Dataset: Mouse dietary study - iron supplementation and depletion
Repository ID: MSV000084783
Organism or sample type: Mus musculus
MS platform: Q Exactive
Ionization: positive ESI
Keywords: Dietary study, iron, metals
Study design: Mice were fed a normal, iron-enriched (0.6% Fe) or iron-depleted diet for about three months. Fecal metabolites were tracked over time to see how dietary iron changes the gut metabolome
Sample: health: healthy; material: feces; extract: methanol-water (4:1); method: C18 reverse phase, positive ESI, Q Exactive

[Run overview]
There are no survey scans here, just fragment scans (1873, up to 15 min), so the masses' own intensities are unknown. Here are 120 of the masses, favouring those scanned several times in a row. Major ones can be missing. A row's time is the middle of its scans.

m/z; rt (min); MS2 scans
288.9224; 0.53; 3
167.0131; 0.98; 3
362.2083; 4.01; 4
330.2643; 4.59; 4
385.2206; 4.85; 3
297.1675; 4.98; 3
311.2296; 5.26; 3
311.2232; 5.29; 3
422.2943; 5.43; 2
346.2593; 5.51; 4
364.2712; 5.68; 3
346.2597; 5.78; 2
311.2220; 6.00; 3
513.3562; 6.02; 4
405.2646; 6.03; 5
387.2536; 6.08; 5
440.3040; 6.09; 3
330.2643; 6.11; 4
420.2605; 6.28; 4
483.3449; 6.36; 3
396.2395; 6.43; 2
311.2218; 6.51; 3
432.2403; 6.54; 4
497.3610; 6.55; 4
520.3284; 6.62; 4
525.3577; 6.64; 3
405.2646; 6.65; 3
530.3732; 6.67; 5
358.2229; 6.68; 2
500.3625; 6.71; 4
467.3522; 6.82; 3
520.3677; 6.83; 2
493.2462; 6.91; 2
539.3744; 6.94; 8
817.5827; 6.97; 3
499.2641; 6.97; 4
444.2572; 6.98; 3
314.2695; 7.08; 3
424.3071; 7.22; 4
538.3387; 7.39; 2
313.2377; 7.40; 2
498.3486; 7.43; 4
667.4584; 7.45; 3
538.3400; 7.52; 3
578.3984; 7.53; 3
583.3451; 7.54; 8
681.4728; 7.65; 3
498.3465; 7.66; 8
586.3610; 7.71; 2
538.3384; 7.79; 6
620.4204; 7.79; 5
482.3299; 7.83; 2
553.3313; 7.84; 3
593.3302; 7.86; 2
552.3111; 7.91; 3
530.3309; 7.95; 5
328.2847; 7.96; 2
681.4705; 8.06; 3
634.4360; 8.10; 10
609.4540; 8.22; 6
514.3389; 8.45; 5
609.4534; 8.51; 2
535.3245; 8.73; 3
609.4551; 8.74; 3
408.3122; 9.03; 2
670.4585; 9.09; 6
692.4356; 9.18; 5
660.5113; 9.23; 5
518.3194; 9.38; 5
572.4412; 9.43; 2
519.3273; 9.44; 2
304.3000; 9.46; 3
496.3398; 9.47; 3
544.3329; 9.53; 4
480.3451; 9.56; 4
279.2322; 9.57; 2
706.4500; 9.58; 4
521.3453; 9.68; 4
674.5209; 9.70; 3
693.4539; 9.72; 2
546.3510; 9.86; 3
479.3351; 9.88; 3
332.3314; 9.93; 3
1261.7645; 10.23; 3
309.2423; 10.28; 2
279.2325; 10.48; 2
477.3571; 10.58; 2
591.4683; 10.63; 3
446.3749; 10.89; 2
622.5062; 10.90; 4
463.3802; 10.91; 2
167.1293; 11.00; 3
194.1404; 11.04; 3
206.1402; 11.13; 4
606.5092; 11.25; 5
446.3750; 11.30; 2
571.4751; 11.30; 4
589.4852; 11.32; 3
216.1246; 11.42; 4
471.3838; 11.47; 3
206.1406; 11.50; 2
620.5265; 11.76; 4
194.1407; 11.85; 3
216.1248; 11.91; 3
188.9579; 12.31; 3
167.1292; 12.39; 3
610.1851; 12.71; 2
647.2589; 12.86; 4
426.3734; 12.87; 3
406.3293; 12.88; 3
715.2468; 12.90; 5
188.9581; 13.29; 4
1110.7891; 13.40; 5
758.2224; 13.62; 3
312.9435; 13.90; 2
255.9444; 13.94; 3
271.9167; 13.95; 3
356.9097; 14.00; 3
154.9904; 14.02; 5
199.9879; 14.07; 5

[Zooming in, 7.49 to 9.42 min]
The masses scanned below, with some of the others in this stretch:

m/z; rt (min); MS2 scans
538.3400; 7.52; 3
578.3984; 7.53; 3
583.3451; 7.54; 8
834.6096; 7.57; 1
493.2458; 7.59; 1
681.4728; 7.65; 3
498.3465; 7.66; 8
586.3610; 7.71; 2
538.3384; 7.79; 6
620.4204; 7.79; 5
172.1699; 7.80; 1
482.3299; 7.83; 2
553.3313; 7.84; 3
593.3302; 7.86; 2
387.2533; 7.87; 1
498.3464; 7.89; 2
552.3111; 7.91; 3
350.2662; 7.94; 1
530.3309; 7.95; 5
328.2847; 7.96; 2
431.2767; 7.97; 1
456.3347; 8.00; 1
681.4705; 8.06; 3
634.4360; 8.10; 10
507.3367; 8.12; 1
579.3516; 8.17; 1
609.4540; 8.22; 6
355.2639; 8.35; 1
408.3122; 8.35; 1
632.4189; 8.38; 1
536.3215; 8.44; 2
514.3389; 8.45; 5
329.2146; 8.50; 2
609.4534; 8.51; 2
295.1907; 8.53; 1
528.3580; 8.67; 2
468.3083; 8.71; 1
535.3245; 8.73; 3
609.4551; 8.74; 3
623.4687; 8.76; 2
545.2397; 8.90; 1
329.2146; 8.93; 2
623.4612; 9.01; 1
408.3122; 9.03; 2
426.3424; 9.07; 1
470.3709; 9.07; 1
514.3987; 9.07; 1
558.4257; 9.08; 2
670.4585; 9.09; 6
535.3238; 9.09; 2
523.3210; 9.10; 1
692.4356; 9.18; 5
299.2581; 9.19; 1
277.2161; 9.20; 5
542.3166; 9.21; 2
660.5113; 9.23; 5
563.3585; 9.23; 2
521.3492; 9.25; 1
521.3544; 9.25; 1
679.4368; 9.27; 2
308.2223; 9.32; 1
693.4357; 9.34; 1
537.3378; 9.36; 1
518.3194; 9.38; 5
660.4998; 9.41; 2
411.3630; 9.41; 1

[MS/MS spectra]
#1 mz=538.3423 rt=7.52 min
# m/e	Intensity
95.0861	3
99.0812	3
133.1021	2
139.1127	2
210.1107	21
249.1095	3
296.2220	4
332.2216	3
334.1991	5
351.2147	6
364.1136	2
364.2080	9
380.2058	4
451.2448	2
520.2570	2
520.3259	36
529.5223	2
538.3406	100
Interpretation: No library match. No formula scored well. Low-mass fragments fit 139.1127 C9H15O+, 133.1021 C10H13+, 99.0812 C6H11O+, 95.0861 C7H11+.

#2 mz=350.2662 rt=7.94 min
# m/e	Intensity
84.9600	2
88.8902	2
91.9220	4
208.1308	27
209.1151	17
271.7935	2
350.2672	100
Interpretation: Ion formula probably C19H37NNaO3+. This ion alone may not settle the call.
Peaks: 350.2672 C19H37NNaO3+ (precursor); 209.1151 C10H18NaO3+ loss of C9H19N; 208.1308 C10H19NNaO2+ loss of C9H18O

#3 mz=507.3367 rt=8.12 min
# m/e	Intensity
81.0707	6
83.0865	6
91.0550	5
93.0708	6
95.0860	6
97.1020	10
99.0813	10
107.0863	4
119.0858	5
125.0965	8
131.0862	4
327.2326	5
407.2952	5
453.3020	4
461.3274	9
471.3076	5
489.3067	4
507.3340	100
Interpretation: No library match. No formula scored well. Low-mass fragments fit 131.0862 C10H11+, 125.0965 C8H13O+, 119.0858 C9H11+, 107.0863 C8H11+, 99.0813 C6H11O+, 97.1020 C7H13+, 95.0860 C7H11+, 93.0708 C7H9+, 91.0550 C7H7+, 83.0865 C6H11+, 81.0707 C6H9+. Often a marker: 91.0550 (benzyl or tropylium); isomers are possible.

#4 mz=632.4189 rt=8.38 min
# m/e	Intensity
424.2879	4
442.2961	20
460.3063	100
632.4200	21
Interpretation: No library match. Tentative formulas, best first: C36H58NO8+, score 0.12.

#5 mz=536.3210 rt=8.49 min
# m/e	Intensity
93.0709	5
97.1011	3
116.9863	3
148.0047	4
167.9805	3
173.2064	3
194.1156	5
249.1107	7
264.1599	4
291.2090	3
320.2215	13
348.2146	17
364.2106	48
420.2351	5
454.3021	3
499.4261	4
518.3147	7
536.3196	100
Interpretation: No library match. No formula scored well. Low-mass fragments fit 97.1011 C7H13+, 93.0709 C7H9+.

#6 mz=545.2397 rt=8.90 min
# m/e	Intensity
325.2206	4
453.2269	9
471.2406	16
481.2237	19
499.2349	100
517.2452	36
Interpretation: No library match. No formula scored well. Losses from the precursor: CO to 517.2452, CH2O2 to 499.2349, CH2O2 + H2O to 481.2237, C2H2O3 to 471.2406.

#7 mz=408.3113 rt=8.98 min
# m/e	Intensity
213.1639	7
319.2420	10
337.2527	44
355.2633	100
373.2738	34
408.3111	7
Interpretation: Likely formula C24H38O4 ([M+NH4]+, ion C24H42NO4+). Class: Steroids and steroid derivatives.
Structure candidates for C24H38O4 [M+NH4]+, most likely first: 12alpha-hydroxy-3-oxo-5beta-cholan-24-oate, CC(CCC(=O)O)C1CCC2C3CCC4CC(=O)CCC4(C)C3CC(O)C12C, p=28%; 7alpha-hydroxy-3-oxo-5beta-cholan-24-oate, CC(CCC(=O)O)C1CCC2C3C(O)CC4CC(=O)CCC4(C)C3CCC12C, p=21%; CC(CCC(=O)O)C1CCC2C3CC(=O)C4CC(O)CCC4(C)C3CCC12C, p=3%; something else, p=48%
Peaks: 408.3111 C24H42NO4+ (precursor); 373.2738 C24H37O3+ loss of H2O + NH3; 355.2633 C24H35O2+ loss of 2 H2O + NH3; 337.2527 C24H33O+; 319.2420 C24H31+; 213.1639 C16H21+

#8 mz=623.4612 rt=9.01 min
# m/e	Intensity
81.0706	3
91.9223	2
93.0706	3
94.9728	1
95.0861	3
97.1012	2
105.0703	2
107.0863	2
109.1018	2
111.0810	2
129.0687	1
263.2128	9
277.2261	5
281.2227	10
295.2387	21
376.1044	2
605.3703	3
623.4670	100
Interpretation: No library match. Tentative formulas, best first: C35H63N2O7+, score 0.09. Low-mass fragments fit 111.0810 C7H11O+, 109.1018 C8H13+, 107.0863 C8H11+, 105.0703 C8H9+, 97.1012 C7H13+, 95.0861 C7H11+, 93.0706 C7H9+, 81.0706 C6H9+.

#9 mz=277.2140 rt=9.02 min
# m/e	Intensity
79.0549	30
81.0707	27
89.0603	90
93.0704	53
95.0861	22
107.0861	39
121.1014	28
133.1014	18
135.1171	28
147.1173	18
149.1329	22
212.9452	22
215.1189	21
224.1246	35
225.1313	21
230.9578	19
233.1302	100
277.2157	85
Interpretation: Ion formula probably C18H29O2+.
Peaks: 277.2157 C18H29O2+ (precursor); 149.1329 C11H17+ loss of C7H12O2; 147.1173 C11H15+ loss of C7H14O2; 135.1171 C10H15+ loss of C8H14O2; 133.1014 C10H13+ loss of C8H16O2; 121.1014 C9H13+ loss of C9H16O2; 107.0861 C8H11+ loss of C10H18O2; 95.0861 C7H11+ loss of C11H18O2; 93.0704 C7H9+ loss of C11H20O2; 81.0707 C6H9+ loss of C12H20O2; 79.0549 C6H7+ loss of C12H22O2

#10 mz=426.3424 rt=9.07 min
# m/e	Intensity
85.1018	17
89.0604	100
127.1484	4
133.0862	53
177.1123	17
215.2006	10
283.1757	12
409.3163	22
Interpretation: [M+NH4]+ of C21H44O7; best candidate, uncertain: CCCCCCCCCOCCOCCOCCOCCOCCOCCO. Class: Organooxygen compounds.
Structure candidates for C21H44O7 [M+NH4]+, most likely first: CCCCCCCCCOCCOCCOCCOCCOCCOCCO, p=66%; something else, p=34%
Peaks: 409.3163 C21H45O7+ loss of NH3; 283.1757 C12H27O7+ loss of C9H21N; 215.2006 C13H27O2+; 177.1123 C8H17O4+; 133.0862 C6H13O3+; 127.1484 C9H19+; 89.0604 C4H9O2+; 85.1018 C6H13+

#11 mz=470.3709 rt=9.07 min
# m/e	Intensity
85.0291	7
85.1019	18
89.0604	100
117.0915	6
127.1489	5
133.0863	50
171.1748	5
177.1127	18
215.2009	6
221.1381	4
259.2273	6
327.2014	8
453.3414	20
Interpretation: [M+NH4]+ of C23H48O8; best candidate, uncertain: CCCCCCCCCOCCOCCOCCOCCOCCOCCOCCO. Class: Organooxygen compounds.
Structure candidates for C23H48O8 [M+NH4]+, most likely first: CCCCCCCCCOCCOCCOCCOCCOCCOCCOCCO, p=61%; something else, p=39%
Peaks: 453.3414 C23H49O8+ loss of NH3; 327.2014 C14H31O8+ loss of C9H21N; 221.1381 C10H21O5+; 215.2009 C13H27O2+; 177.1127 C8H17O4+; 171.1748 C11H23O+; 133.0863 C6H13O3+; 127.1489 C9H19+; 117.0915 C6H13O2+; 89.0604 C4H9O2+; 85.1019 C6H13+; 85.0291 C4H5O2+

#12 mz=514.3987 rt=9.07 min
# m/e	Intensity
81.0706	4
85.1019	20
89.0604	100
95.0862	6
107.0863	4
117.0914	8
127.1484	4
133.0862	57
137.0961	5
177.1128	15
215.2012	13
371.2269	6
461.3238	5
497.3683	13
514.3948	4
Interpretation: [M+NH4]+ of C25H52O9; best candidate, uncertain: CCCCCCCCCOCCOCCOCCOCCOCCOCCOCCOCCO. Class: Organooxygen compounds.
Structure candidates for C25H52O9 [M+NH4]+, most likely first: CCCCCCCCCOCCOCCOCCOCCOCCOCCOCCOCCO, p=63%; something else, p=37%
Peaks: 514.3948 C25H56NO9+ (precursor); 497.3683 C25H53O9+ loss of NH3; 371.2269 C16H35O9+ loss of C9H21N; 215.2012 C13H27O2+; 177.1128 C8H17O4+; 137.0961 C9H13O+; 133.0862 C6H13O3+; 127.1484 C9H19+; 117.0914 C6H13O2+; 107.0863 C8H11+; 95.0862 C7H11+; 89.0604 C4H9O2+; 85.1019 C6H13+; 81.0706 C6H9+

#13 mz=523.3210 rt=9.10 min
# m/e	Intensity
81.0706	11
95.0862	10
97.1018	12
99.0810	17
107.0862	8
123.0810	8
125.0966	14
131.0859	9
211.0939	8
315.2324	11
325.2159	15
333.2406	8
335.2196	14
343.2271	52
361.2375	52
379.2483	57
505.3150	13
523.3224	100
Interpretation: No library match. No formula scored well. Low-mass fragments fit 131.0859 C10H11+, 125.0966 C8H13O+, 123.0810 C8H11O+, 107.0862 C8H11+, 99.0810 C6H11O+, 97.1018 C7H13+, 95.0862 C7H11+, 81.0706 C6H9+.

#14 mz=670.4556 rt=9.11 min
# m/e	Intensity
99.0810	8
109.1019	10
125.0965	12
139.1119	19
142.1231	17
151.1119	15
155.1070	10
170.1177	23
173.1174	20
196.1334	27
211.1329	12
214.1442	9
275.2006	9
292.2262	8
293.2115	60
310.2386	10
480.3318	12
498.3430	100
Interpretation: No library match. Tentative formulas, best first: C36H64NO10+, score 0.53. Assuming C36H64NO10+: assigned product ions: 498.3430 C27H48NO7+, 480.3318 C27H46NO6+, 310.2386 C18H32NO3+, 293.2115 C18H29O3+, 275.2006 C18H27O2+, 214.1442 C11H20NO3+, 211.1329 C12H19O3+, 196.1334 C11H18NO2+, 173.1174 C9H17O3+, 170.1177 C9H16NO2+, 155.1070 C9H15O2+, 151.1119 C10H15O+, 142.1231 C8H16NO+, 139.1119 C9H15O+, 125.0965 C8H13O+, 109.1019 C8H13+, 99.0810 C6H11O+.

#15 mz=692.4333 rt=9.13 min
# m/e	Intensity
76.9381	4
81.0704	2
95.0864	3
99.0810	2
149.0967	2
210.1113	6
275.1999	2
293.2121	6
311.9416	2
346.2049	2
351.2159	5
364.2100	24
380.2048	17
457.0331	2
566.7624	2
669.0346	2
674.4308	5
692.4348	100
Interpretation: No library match. No formula scored well. Low-mass fragments fit 149.0967 C10H13O+, 99.0810 C6H11O+, 95.0864 C7H11+, 81.0704 C6H9+.

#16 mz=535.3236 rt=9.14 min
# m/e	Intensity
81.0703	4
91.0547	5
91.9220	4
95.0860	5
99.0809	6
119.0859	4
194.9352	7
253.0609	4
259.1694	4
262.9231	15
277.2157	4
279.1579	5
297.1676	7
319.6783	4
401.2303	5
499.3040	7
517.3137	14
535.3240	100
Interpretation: Likely formula C28H48O8 ([M+Na]+, ion C28H48NaO8+). This scan alone may not settle the call.
Peaks: 535.3240 C28H48NaO8+ (precursor); 517.3137 C28H46NaO7+ loss of H2O; 401.2303 C22H34NaO5+ loss of C6H14O3; 297.1676 C14H26NaO5+; 279.1579 C14H24NaO4+; 277.2157 C16H30NaO2+; 259.1694 C17H23O2+; 119.0859 C9H11+; 99.0809 C6H11O+; 95.0860 C7H11+; 91.0547 C7H7+; 81.0703 C6H9+

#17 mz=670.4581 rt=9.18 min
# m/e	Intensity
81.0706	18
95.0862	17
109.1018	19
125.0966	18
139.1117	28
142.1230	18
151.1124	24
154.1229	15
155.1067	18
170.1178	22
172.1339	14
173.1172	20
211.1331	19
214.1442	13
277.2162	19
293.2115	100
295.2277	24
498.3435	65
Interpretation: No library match. No formula scored well. Low-mass fragments fit 151.1124 C10H15O+, 125.0966 C8H13O+, 109.1018 C8H13+, 95.0862 C7H11+, 81.0706 C6H9+.

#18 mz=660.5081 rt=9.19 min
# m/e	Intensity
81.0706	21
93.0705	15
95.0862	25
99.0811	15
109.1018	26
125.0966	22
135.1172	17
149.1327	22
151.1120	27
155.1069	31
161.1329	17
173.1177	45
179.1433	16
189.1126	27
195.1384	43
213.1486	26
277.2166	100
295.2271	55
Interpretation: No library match. Tentative formulas, best first: C36H70NO9+, score 0.16. Low-mass fragments fit 161.1329 C12H17+, 149.1327 C11H17+, 135.1172 C10H15+, 125.0966 C8H13O+, 109.1018 C8H13+, 99.0811 C6H11O+, 95.0862 C7H11+, 93.0705 C7H9+, 81.0706 C6H9+.

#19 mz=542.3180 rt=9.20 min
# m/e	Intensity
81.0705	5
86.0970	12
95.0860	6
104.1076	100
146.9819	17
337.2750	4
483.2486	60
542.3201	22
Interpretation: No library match. No formula scored well. Low-mass fragments fit 104.1076 C5H14NO+, 95.0860 C7H11+, 86.0970 C5H12N+. Often a marker: 104.1076 (choline); isomers are possible.

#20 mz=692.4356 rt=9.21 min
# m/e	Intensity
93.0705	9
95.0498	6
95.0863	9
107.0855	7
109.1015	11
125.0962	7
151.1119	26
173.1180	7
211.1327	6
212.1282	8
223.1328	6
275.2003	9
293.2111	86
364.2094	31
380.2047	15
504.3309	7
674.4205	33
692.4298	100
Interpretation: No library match. No formula scored well. Low-mass fragments fit 173.1180 C9H17O3+, 109.1015 C8H13+, 107.0855 C8H11+, 95.0863 C7H11+, 95.0498 C6H7O+, 93.0705 C7H9+.

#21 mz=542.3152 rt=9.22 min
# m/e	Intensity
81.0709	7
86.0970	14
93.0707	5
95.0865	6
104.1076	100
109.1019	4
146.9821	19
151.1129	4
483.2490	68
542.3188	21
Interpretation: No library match. No formula scored well. Low-mass fragments fit 104.1076 C5H14NO+, 95.0865 C7H11+, 93.0707 C7H9+, 86.0970 C5H12N+, 81.0709 C6H9+. Often a marker: 104.1076 (choline); isomers are possible.

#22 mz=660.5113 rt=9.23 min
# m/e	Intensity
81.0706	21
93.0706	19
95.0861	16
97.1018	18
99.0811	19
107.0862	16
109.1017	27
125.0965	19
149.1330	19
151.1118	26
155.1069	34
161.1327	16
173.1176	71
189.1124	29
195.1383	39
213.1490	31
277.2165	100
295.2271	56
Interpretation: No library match. Tentative formulas, best first: C40H71NO4P+, score 0.18. Low-mass fragments fit 161.1327 C12H17+, 149.1330 C11H17+, 109.1017 C8H13+, 107.0862 C8H11+, 99.0811 C6H11O+, 97.1018 C7H13+, 95.0861 C7H11+, 93.0706 C7H9+, 81.0706 C6H9+.

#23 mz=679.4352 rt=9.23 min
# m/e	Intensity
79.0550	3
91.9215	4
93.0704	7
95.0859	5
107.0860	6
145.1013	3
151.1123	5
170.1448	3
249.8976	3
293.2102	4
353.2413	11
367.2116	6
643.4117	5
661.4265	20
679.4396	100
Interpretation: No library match. Tentative formulas, best first: C40H59N2O7+, score 0.25. Losses from the precursor: H2O to 661.4265. Low-mass fragments fit 151.1123 C10H15O+, 145.1013 C11H13+, 107.0860 C8H11+, 95.0859 C7H11+, 93.0704 C7H9+, 79.0550 C6H7+.

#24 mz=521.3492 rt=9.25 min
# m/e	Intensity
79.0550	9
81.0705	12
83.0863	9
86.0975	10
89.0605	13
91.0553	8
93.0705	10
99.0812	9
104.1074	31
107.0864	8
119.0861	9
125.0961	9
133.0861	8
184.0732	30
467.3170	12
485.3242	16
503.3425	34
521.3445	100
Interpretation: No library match. No formula scored well. Losses from the precursor: 3 H2O to 467.3170. Low-mass fragments fit 119.0861 C9H11+, 107.0864 C8H11+, 104.1074 C5H14NO+, 99.0812 C6H11O+, 93.0705 C7H9+, 91.0553 C7H7+, 89.0605 C4H9O2+, 86.0975 C5H12N+, 83.0863 C6H11+, 81.0705 C6H9+, 79.0550 C6H7+. Often a marker: 104.1074 (choline), 91.0553 (benzyl or tropylium), 89.0605 (polyethylene glycol unit); isomers are possible.

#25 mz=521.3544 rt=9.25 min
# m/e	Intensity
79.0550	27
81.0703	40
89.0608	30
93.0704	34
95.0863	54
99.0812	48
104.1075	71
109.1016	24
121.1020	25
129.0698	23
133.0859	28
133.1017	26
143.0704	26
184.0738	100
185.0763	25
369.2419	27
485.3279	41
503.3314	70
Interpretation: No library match. No formula scored well. Low-mass fragments fit 133.1017 C10H13+, 129.0698 C10H9+, 121.1020 C9H13+, 109.1016 C8H13+, 104.1075 C5H14NO+, 99.0812 C6H11O+, 95.0863 C7H11+, 93.0704 C7H9+, 89.0608 C4H9O2+, 81.0703 C6H9+, 79.0550 C6H7+. Often a marker: 104.1075 (choline), 89.0608 (polyethylene glycol unit); isomers are possible.

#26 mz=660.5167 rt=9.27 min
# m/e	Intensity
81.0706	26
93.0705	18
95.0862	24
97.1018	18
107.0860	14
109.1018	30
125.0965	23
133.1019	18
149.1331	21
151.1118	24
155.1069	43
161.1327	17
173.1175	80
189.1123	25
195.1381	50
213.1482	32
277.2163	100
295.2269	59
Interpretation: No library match. No formula scored well. Low-mass fragments fit 161.1327 C12H17+, 149.1331 C11H17+, 133.1019 C10H13+, 125.0965 C8H13O+, 109.1018 C8H13+, 107.0860 C8H11+, 97.1018 C7H13+, 95.0862 C7H11+, 93.0705 C7H9+, 81.0706 C6H9+.

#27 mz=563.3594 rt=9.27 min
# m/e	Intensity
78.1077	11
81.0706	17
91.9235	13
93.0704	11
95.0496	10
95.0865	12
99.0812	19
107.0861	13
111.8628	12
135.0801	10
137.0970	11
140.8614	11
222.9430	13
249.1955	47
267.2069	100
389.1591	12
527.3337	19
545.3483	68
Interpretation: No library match. Tentative formulas, best first: C33H47N4O4+, score 0.37. Losses from the precursor: H2O to 545.3483. Low-mass fragments fit 137.0970 C9H13O+, 107.0861 C8H11+, 99.0812 C6H11O+, 95.0865 C7H11+, 95.0496 C6H7O+, 93.0704 C7H9+, 81.0706 C6H9+.

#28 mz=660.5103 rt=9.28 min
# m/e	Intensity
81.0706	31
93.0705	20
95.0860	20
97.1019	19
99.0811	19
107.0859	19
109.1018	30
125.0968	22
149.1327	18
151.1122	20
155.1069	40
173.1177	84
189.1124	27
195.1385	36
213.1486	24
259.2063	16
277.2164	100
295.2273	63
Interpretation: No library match. Tentative formulas, best first: C42H66N3O3+, score 0.09. Low-mass fragments fit 149.1327 C11H17+, 125.0968 C8H13O+, 109.1018 C8H13+, 107.0859 C8H11+, 99.0811 C6H11O+, 97.1019 C7H13+, 95.0860 C7H11+, 93.0705 C7H9+, 81.0706 C6H9+.

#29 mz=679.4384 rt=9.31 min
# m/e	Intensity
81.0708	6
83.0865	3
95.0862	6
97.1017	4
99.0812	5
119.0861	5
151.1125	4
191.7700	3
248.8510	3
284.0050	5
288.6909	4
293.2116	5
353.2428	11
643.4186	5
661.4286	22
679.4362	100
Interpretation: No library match. Tentative formulas, best first: C33H63N2O12+, score 0.39. Losses from the precursor: H2O to 661.4286, 2 H2O to 643.4186. Low-mass fragments fit 151.1125 C10H15O+, 119.0861 C9H11+, 99.0812 C6H11O+, 97.1017 C7H13+, 95.0862 C7H11+, 83.0865 C6H11+, 81.0708 C6H9+.

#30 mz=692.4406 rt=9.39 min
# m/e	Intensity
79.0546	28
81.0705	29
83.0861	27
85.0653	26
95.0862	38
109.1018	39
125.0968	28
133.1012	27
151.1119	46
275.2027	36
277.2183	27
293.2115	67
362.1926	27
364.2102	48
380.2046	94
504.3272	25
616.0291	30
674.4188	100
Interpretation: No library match. No formula scored well. Low-mass fragments fit 133.1012 C10H13+, 125.0968 C8H13O+, 109.1018 C8H13+, 95.0862 C7H11+, 85.0653 C5H9O+, 83.0861 C6H11+, 81.0705 C6H9+, 79.0546 C6H7+.

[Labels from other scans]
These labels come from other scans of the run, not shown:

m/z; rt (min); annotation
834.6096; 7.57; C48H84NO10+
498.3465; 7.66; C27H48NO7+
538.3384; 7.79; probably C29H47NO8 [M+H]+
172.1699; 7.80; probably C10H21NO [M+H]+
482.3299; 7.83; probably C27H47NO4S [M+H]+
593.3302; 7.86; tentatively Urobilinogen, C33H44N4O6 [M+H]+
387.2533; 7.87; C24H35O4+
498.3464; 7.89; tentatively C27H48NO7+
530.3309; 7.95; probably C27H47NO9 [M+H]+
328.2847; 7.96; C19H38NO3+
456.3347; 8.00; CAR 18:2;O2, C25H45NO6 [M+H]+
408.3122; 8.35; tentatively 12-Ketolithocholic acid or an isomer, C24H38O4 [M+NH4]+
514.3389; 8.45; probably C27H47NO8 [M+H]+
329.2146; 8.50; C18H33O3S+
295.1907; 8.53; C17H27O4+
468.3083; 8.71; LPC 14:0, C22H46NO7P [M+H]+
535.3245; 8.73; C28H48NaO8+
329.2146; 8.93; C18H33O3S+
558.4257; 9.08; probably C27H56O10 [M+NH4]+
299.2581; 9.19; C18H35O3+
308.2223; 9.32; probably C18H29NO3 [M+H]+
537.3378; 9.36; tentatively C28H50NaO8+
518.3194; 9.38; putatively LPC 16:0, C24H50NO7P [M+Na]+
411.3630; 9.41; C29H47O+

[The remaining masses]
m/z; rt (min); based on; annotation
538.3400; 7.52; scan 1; unknown
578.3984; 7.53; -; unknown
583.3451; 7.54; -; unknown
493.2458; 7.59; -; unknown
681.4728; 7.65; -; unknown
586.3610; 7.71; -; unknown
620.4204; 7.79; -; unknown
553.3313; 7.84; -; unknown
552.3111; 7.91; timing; probably [M+Na]+ of the molecule that gives 530.3309 (C27H47NO9)
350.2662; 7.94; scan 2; tentatively C19H37NNaO3+
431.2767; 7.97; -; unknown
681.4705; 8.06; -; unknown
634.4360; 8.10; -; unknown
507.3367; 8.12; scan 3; unknown
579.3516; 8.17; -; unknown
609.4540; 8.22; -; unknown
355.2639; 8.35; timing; probably [M+H-2H2O]+ of the molecule that gives 408.3122 (tentatively 12-Ketolithocholic acid or an isomer)
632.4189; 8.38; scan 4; unknown
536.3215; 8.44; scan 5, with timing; probably [M+Na]+ of the molecule that gives 514.3389 (C27H47NO8)
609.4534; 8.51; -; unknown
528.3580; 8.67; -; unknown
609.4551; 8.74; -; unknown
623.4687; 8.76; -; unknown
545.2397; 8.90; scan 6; unknown
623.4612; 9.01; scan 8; unknown
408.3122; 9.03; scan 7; probably C24H38O4 [M+NH4]+
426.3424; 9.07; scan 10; tentatively CCCCCCCCCOCCOCCOCCOCCOCCOCCO, C21H44O7 [M+NH4]+, usually a lab contaminant
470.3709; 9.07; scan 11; tentatively CCCCCCCCCOCCOCCOCCOCCOCCOCCOCCO, C23H48O8 [M+NH4]+, usually a lab contaminant
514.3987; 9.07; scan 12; tentatively CCCCCCCCCOCCOCCOCCOCCOCCOCCOCCOCCO, C25H52O9 [M+NH4]+, usually a lab contaminant
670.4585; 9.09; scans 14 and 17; unknown
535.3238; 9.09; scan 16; probably C28H48O8 [M+Na]+
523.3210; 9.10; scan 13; unknown
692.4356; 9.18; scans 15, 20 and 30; unknown
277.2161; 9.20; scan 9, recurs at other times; tentatively C18H29O2+ (perhaps background, or a peak's tail)
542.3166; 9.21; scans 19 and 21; unknown
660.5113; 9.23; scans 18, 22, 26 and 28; unknown
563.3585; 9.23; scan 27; unknown
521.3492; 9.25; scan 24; unknown
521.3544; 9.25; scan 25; unknown
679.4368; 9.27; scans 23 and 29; unknown
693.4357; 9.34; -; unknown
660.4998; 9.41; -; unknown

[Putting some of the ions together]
- At 7.95 min, 2 masses probably come from one molecule, C27H47NO9: 530.3309 [M+H]+ and 552.3111 [M+Na]+.
- At 8.35 min, 2 masses probably come from one molecule, tentatively 12-Ketolithocholic acid or an isomer (C24H38O4): 408.3122 [M+NH4]+ and 355.2639 [M+H-2H2O]+.
- At 8.45 min, 2 masses probably come from one molecule, C27H47NO8: 514.3389 [M+H]+ and 536.3215 [M+Na]+.